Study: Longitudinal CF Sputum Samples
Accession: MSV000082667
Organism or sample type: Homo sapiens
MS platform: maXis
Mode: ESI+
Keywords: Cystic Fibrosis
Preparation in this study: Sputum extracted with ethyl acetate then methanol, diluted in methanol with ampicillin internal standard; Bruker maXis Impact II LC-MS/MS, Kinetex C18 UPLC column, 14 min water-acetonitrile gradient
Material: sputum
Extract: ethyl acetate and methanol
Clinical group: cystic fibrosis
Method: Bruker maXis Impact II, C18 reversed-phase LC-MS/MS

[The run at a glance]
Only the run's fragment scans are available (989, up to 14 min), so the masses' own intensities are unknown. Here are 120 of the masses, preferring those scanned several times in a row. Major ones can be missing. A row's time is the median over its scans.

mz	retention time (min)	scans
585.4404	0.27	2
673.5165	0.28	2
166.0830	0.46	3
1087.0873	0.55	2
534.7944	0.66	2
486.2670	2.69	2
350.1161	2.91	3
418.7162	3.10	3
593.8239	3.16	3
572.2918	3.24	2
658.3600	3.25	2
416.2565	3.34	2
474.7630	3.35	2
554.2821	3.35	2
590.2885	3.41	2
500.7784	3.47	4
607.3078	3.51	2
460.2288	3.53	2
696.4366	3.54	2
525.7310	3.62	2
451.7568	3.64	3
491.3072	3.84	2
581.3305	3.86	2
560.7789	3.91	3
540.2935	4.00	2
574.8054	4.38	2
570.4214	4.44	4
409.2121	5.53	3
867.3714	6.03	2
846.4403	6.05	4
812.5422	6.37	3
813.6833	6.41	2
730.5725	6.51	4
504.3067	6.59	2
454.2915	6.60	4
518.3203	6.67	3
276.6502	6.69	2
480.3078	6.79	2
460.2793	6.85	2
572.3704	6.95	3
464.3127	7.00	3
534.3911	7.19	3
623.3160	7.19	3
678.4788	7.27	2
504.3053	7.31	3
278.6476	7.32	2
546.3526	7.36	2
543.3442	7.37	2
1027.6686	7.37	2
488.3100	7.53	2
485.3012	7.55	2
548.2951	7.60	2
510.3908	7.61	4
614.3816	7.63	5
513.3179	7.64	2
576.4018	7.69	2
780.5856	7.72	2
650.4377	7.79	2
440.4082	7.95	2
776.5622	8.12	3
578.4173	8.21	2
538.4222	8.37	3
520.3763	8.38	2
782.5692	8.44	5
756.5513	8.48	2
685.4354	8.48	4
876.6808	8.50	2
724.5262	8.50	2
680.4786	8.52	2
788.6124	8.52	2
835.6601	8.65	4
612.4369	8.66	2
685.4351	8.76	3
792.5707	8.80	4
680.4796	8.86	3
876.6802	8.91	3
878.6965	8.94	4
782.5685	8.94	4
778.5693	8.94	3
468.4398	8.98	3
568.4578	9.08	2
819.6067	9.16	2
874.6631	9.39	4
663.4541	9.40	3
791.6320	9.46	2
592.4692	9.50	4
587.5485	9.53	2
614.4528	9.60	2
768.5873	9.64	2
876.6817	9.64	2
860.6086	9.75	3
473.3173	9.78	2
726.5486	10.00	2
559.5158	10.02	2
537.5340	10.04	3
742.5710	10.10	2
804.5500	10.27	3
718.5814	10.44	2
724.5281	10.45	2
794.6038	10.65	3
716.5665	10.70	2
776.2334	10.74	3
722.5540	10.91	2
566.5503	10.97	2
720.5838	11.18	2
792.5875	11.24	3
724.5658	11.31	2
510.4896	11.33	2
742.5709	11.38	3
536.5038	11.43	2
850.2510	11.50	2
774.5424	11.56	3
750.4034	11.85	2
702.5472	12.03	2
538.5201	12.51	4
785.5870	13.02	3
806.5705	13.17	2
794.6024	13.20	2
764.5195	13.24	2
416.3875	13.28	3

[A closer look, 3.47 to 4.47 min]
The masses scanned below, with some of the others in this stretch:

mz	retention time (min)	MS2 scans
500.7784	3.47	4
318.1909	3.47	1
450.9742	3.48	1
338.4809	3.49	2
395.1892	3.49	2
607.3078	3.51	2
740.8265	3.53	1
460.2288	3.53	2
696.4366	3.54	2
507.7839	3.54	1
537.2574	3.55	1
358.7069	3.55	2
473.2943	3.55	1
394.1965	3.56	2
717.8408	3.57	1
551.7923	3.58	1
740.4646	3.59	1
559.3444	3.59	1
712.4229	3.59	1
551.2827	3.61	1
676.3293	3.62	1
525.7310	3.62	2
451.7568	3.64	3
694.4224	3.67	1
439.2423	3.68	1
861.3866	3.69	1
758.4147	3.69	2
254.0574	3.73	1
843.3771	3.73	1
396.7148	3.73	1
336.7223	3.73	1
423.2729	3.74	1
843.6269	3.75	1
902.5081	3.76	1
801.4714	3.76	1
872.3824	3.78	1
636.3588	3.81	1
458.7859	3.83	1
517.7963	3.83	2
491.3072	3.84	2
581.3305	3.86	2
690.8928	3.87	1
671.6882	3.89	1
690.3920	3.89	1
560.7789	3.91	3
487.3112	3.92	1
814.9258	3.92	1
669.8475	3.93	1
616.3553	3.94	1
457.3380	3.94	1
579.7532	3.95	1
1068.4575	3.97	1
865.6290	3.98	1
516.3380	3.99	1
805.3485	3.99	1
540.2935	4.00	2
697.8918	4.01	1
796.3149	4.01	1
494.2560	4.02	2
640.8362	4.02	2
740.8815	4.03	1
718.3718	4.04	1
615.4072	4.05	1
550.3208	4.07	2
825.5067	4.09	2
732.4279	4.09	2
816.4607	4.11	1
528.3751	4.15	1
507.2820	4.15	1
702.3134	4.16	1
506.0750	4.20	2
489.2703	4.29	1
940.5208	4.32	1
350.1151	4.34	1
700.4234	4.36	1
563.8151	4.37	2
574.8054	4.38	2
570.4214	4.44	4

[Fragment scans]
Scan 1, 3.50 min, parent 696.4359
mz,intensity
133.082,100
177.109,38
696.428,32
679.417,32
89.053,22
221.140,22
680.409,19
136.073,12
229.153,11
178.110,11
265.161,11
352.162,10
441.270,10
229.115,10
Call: Best ion formula, uncertain: C30H66NO16+. Much of the strong signal is not assigned to this ion.

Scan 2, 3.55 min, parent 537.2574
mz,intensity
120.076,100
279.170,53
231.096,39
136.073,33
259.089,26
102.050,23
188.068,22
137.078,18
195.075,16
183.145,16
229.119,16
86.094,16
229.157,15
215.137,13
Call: Not annotated.

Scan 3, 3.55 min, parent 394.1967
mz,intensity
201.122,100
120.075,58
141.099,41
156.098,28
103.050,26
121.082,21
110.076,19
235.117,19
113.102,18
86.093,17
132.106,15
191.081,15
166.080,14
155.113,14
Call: Likely formula C19H27N3O6 ([M+H]+, ion C19H28N3O6+). Much of the strong signal is not assigned to this ion.

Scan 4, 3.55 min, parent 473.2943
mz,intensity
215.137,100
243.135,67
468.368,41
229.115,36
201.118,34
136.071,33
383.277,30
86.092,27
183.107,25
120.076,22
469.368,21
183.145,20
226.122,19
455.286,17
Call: Best ion formula, uncertain: C22H41N4O7+. A better scan would help confirm this.

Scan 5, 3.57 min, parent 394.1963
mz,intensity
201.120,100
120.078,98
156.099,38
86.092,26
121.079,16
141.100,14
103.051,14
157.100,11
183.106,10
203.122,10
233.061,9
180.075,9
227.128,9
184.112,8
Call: Likely formula C19H27N3O6 ([M+H]+, ion C19H28N3O6+).

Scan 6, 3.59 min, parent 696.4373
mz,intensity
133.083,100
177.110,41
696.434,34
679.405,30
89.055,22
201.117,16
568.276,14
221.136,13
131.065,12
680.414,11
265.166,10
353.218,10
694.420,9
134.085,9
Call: Best ion formula, uncertain: C30H66NO16+. A better scan would help confirm this. Much of the strong signal is not assigned to this ion.

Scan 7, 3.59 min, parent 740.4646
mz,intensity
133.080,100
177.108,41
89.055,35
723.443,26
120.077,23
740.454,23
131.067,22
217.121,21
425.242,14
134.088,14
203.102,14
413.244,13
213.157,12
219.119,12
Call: Best ion formula, uncertain: C32H70NO17+. A better scan would help confirm this. Much of the strong signal is not assigned to this ion.

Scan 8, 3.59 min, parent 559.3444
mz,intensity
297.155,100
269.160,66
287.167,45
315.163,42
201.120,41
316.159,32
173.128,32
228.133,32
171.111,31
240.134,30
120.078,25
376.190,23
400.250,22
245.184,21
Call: Best ion formula, uncertain: C25H47N6O8+.
Peak formulas, by exact mass:
m/z 287.167 C7H23N6O6+
m/z 240.134 C11H18N3O3+
m/z 228.133 C10H18N3O3+
m/z 173.128 C8H17N2O2+

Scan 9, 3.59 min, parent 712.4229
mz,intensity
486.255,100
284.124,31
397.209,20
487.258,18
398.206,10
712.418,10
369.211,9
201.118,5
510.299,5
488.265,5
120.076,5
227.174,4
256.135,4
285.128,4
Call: Likely formula C33H57N7O10 ([M+H]+, ion C33H58N7O10+).
Peak formulas, by exact mass:
m/z 712.418 C33H58N7O10+ precursor
m/z 486.255 C21H36N5O8+
m/z 398.206 C19H30N2O7+•
m/z 227.174 C12H23N2O2+
m/z 120.076 C3H10N3O2+

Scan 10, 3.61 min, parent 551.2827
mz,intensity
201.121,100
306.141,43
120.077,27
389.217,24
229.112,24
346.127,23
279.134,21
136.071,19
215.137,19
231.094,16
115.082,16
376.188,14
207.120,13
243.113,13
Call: Likely formula C25H38N6O8 ([M+H]+, ion C25H39N6O8+). A better scan would help confirm this.
Peak formulas, by exact mass:
m/z 346.127 C18H20NO6+
m/z 306.141 C10H20N5O6+
m/z 243.113 C14H15N2O2+
m/z 231.094 C7H13N5O4+•
m/z 136.071 C3H10N3O3+
m/z 120.077 C3H10N3O2+

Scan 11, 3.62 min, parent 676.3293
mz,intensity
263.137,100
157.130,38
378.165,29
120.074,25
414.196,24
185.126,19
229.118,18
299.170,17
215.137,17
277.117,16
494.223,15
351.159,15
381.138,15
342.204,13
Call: Likely formula C31H45N7O10 ([M+H]+, ion C31H46N7O10+). A better scan would help confirm this.
Peak formulas, by exact mass:
m/z 494.223 C22H32N5O8+
m/z 414.196 C17H28N5O7+
m/z 277.117 C14H17N2O4+

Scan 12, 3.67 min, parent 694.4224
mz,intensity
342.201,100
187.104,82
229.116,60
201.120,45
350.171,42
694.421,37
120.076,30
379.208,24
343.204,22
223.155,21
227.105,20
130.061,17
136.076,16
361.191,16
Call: Likely formula C32H55N9O8 ([M+H]+, ion C32H56N9O8+). A better scan would help confirm this.
Peak formulas, by exact mass:
m/z 694.421 C32H56N9O8+ precursor
m/z 361.191 C23H25N2O2+
m/z 229.116 C8H15N5O3+•
m/z 227.105 C15H15O2+
m/z 223.155 C11H19N4O+
m/z 136.076 C8H10NO+
m/z 130.061 C4H8N3O2+
m/z 120.076 C3H10N3O2+

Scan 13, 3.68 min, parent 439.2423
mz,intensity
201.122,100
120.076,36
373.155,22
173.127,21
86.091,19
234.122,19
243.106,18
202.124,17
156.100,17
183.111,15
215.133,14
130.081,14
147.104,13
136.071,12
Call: Best ion formula, uncertain: C22H35N2O7+. A better scan would help confirm this. Much of the strong signal is not assigned to this ion.

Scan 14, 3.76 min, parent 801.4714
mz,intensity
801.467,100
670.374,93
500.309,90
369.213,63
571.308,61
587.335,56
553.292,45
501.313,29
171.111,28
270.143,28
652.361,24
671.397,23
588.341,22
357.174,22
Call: Best ion formula, uncertain: C36H65N8O12+.
Peak formulas, by exact mass:
m/z 801.467 C36H65N8O12+ precursor
m/z 670.374 C30H52N7O10+
m/z 652.361 C27H52N6O12+•
m/z 587.335 C21H47N8O11+
m/z 553.292 C20H41N8O10+
m/z 357.174 C14H29O10+
m/z 270.143 C12H20N3O4+

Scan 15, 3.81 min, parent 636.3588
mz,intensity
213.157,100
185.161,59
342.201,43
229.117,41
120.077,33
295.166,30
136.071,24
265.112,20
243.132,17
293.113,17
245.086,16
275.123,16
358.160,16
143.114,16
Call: Best ion formula, uncertain: C31H50N5O9+.
Chance of each structure for C31H49N5O9 [M+H]+:
CCC(C)C(NC(=O)C(CCC(=O)O)NC(=O)C(N)C(C)C)C(=O)NC(CC(C)C)C(=O)NC(Cc1ccc(O)cc1)C(=O)O (9%)
CC(C)CC(N)C(=O)NC(C(=O)NC(CCC(=O)O)C(=O)NC(Cc1ccc(O)cc1)C(=O)NC(CC(C)C)C(=O)O)C(C)C (in silico) (5%)
something else (86%)
Peak formulas, by exact mass:
m/z 358.160 C15H24N3O7+
m/z 342.201 C16H28N3O5+
m/z 295.166 C18H21N3O+•
m/z 293.113 C14H17N2O5+
m/z 275.123 C11H19N2O6+
m/z 245.086 C7H17O9+
m/z 243.132 C9H17N5O3+•
m/z 136.071 C3H10N3O3+
m/z 120.077 C3H10N3O2+

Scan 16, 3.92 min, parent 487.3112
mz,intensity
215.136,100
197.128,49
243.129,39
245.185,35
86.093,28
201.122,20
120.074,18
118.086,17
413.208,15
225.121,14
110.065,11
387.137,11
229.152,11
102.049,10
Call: Best ion formula, uncertain: C23H43N4O7+. Much of the strong signal is not assigned to this ion.

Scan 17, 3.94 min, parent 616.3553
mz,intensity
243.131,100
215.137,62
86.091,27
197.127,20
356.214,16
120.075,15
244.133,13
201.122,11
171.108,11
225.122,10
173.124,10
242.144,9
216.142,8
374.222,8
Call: Likely formula C28H49N5O10 ([M+H]+, ion C28H50N5O10+). A better scan would help confirm this.
Peak formulas, by exact mass:
m/z 374.222 C12H32N5O8+
m/z 356.214 C12H30N5O7+
m/z 243.131 C9H17N5O3+•
m/z 242.144 C6H20N5O5+
m/z 225.122 C11H17N2O3+
m/z 197.127 C10H17N2O2+
m/z 120.075 C3H10N3O2+

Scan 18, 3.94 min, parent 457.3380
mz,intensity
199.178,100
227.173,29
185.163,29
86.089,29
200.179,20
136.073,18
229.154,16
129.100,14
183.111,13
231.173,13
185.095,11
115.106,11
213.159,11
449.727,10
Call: Best ion formula, uncertain: C23H45N4O5+. A better scan would help confirm this. Much of the strong signal is not assigned to this ion.

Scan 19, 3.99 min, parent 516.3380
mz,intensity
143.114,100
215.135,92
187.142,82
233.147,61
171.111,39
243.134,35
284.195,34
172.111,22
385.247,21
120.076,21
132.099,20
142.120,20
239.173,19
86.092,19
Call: Likely formula C24H45N5O7 ([M+H]+, ion C24H46N5O7+). Likely class: Carboxylic acids and derivatives.
Peak formulas, by exact mass:
m/z 385.247 C23H33N2O3+
m/z 284.195 C14H26N3O3+
m/z 243.134 C11H19N2O4+
m/z 239.173 C11H21N5O+•
m/z 172.111 C12H14N+
m/z 120.076 C3H10N3O2+

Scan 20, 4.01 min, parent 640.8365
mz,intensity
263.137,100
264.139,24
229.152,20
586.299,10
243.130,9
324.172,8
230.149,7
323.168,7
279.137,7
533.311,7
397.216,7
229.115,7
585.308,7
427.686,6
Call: No annotation.

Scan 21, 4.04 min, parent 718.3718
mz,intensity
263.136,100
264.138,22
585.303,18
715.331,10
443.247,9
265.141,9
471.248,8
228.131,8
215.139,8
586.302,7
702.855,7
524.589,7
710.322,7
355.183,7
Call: Best ion formula, uncertain: C34H52N7O10+. A better scan would help confirm this.
Peak formulas, by exact mass:
m/z 471.248 C26H35N2O6+
m/z 228.131 C5H18N5O5+
m/z 215.139 C10H19N2O3+

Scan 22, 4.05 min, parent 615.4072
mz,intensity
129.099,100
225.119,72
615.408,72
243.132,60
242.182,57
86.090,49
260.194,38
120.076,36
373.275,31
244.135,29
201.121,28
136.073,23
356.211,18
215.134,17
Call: Likely formula C29H54N6O8 ([M+H]+, ion C29H55N6O8+). Likely class: Carboxylic acids and derivatives.
Peak formulas, by exact mass:
m/z 615.408 C29H55N6O8+ precursor
m/z 225.119 C6H17N4O5+
m/z 120.076 C3H10N3O2+

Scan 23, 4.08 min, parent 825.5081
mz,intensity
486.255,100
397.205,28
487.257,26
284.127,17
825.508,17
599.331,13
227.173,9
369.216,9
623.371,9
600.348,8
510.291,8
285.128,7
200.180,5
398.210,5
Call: Best ion formula, uncertain: C39H69N8O11+.
Peak formulas, by exact mass:
m/z 825.508 C39H69N8O11+ precursor
m/z 623.371 C25H51N8O10+
m/z 600.348 C29H50N3O10+
m/z 599.331 C22H47N8O11+
m/z 486.255 C21H36N5O8+
m/z 369.216 C22H29N2O3+
m/z 284.127 C17H18NO3+

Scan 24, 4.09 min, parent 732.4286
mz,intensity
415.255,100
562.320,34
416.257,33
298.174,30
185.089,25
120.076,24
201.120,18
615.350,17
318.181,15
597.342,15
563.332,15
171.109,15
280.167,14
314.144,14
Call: Likely formula C36H57N7O9 ([M+H]+, ion C36H58N7O9+).
Peak formulas, by exact mass:
m/z 563.332 C30H47N2O8+
m/z 318.181 C17H24N3O3+
m/z 298.174 C14H24N3O4+
m/z 120.076 C3H10N3O2+

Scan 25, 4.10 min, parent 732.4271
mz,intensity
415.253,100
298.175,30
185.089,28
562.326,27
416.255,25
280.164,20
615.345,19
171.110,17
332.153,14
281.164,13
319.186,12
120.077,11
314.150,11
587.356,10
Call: Likely formula C36H57N7O9 ([M+H]+, ion C36H58N7O9+).
Peak formulas, by exact mass:
m/z 562.326 C33H44N3O5+
m/z 415.253 C19H35N4O6+
m/z 314.150 C17H20N3O3+
m/z 298.175 C14H24N3O4+
m/z 281.164 C18H21N2O+
m/z 120.077 C3H10N3O2+

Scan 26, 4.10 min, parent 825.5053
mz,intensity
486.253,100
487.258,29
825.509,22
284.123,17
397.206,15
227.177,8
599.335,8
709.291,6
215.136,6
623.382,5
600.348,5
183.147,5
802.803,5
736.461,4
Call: Best ion formula, uncertain: C39H69N8O11+.
Peak formulas, by exact mass:
m/z 825.509 C39H69N8O11+ precursor
m/z 623.382 C28H55N4O11+
m/z 600.348 C29H50N3O10+
m/z 486.253 C21H36N5O8+
m/z 284.123 C12H18N3O5+

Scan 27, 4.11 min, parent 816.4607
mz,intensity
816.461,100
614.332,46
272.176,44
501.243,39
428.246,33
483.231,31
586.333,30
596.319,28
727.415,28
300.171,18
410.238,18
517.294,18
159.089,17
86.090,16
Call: Best ion formula, uncertain: C39H62N9O10+.
Peak formulas, by exact mass:
m/z 816.461 C39H62N9O10+ precursor
m/z 272.176 C16H22N3O+

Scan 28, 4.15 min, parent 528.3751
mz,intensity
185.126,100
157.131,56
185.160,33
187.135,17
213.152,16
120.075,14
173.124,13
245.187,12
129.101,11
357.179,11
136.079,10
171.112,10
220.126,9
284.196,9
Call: Best ion formula, uncertain: C26H50N5O6+. A better scan would help confirm this.
Peak formulas, by exact mass:
m/z 284.196 C14H26N3O3+
m/z 245.187 C12H25N2O3+
m/z 187.135 C13H17N+•
m/z 171.112 C8H15N2O2+
m/z 129.101 C6H13N2O+

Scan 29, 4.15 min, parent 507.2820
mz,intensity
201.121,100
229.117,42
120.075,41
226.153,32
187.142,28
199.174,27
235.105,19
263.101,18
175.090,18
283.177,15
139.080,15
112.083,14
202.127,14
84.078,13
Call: Best ion formula, uncertain: C25H39N4O7+. A better scan would help confirm this. Much of the strong signal is not assigned to this ion.

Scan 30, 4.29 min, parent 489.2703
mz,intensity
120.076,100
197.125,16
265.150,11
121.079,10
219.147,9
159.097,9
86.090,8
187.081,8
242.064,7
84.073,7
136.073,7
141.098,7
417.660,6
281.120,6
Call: Best ion formula, uncertain: C25H37N4O6+.
Peak formulas, by exact mass:
m/z 265.150 C9H21N4O5+
m/z 120.076 C3H10N3O2+

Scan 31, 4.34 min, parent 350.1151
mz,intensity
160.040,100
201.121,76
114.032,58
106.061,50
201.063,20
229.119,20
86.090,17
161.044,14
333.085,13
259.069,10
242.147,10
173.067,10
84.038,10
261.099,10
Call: The ion is C16H20N3O4S+. A better scan would help confirm this.

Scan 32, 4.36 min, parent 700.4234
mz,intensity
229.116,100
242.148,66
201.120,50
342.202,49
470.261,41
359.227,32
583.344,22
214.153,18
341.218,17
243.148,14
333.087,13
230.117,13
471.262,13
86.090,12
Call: Likely formula C32H57N7O10 ([M+H]+, ion C32H58N7O10+). Likely class: Carboxylic acids and derivatives.
Peak formulas, by exact mass:
m/z 470.261 C21H36N5O7+
m/z 359.227 C16H31N4O5+
m/z 341.218 C16H29N4O4+
m/z 242.148 C9H18N6O2+•
m/z 229.116 C8H15N5O3+•

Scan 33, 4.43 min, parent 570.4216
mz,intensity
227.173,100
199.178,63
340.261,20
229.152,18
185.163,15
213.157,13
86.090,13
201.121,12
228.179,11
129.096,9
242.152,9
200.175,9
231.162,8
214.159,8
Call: Likely formula C29H55N5O6 ([M+H]+, ion C29H56N5O6+).
Peak formulas, by exact mass:
m/z 214.159 C15H20N+
m/z 200.175 C10H22N3O+

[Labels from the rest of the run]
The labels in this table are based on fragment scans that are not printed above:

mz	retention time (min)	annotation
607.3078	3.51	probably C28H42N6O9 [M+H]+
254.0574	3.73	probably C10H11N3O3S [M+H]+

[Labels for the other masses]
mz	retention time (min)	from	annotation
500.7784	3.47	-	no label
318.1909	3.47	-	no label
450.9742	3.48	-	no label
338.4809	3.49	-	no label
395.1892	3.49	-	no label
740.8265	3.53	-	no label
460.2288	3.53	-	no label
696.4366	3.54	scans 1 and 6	tentatively C30H66NO16+ (the spectrum may be mixed), in a PEG-type series, so probably a contaminant
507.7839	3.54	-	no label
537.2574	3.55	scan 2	no label
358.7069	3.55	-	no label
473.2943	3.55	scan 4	tentatively C22H41N4O7+
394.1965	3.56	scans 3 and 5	probably C19H27N3O6 [M+H]+ (the spectrum may be mixed)
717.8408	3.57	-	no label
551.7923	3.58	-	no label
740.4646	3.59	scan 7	tentatively C32H70NO17+ (the spectrum may be mixed), in a PEG-type series, so probably a contaminant
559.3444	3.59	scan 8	tentatively C25H47N6O8+
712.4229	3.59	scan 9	probably C33H57N7O10 [M+H]+
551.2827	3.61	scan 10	probably C25H38N6O8 [M+H]+
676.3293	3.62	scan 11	probably C31H45N7O10 [M+H]+
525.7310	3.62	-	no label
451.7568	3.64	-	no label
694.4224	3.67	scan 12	probably C32H55N9O8 [M+H]+
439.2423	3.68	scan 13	tentatively C22H35N2O7+ (the spectrum may be mixed)
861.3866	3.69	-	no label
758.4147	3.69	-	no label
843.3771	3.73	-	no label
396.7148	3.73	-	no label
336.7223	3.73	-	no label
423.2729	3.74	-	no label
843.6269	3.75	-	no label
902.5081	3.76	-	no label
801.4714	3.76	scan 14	tentatively C36H65N8O12+
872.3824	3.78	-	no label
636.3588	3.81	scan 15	tentatively C31H50N5O9+
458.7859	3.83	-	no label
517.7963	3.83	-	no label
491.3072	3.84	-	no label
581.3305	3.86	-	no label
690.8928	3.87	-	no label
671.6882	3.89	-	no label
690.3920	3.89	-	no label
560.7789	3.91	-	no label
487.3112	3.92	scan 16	tentatively C23H43N4O7+ (the spectrum may be mixed)
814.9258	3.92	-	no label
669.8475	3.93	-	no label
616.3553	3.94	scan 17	probably C28H49N5O10 [M+H]+
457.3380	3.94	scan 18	tentatively C23H45N4O5+ (the spectrum may be mixed)
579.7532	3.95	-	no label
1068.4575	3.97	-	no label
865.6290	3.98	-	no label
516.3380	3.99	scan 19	probably C24H45N5O7 [M+H]+
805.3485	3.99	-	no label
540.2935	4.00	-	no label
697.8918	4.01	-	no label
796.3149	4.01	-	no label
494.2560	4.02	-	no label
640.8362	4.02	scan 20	no label
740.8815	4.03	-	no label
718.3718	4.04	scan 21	tentatively C34H52N7O10+
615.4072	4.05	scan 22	probably C29H54N6O8 [M+H]+
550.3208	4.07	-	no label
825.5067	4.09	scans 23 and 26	tentatively C39H69N8O11+
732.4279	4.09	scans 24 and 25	probably C36H57N7O9 [M+H]+
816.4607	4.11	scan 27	tentatively C39H62N9O10+
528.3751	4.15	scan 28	tentatively C26H50N5O6+
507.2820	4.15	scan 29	tentatively C25H39N4O7+ (the spectrum may be mixed)
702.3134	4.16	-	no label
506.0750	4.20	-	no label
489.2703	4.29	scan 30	tentatively C25H37N4O6+
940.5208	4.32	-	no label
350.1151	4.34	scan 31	probably C16H20N3O4S+
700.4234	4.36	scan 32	probably C32H57N7O10 [M+H]+
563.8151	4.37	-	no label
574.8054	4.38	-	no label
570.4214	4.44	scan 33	probably C29H55N5O6 [M+H]+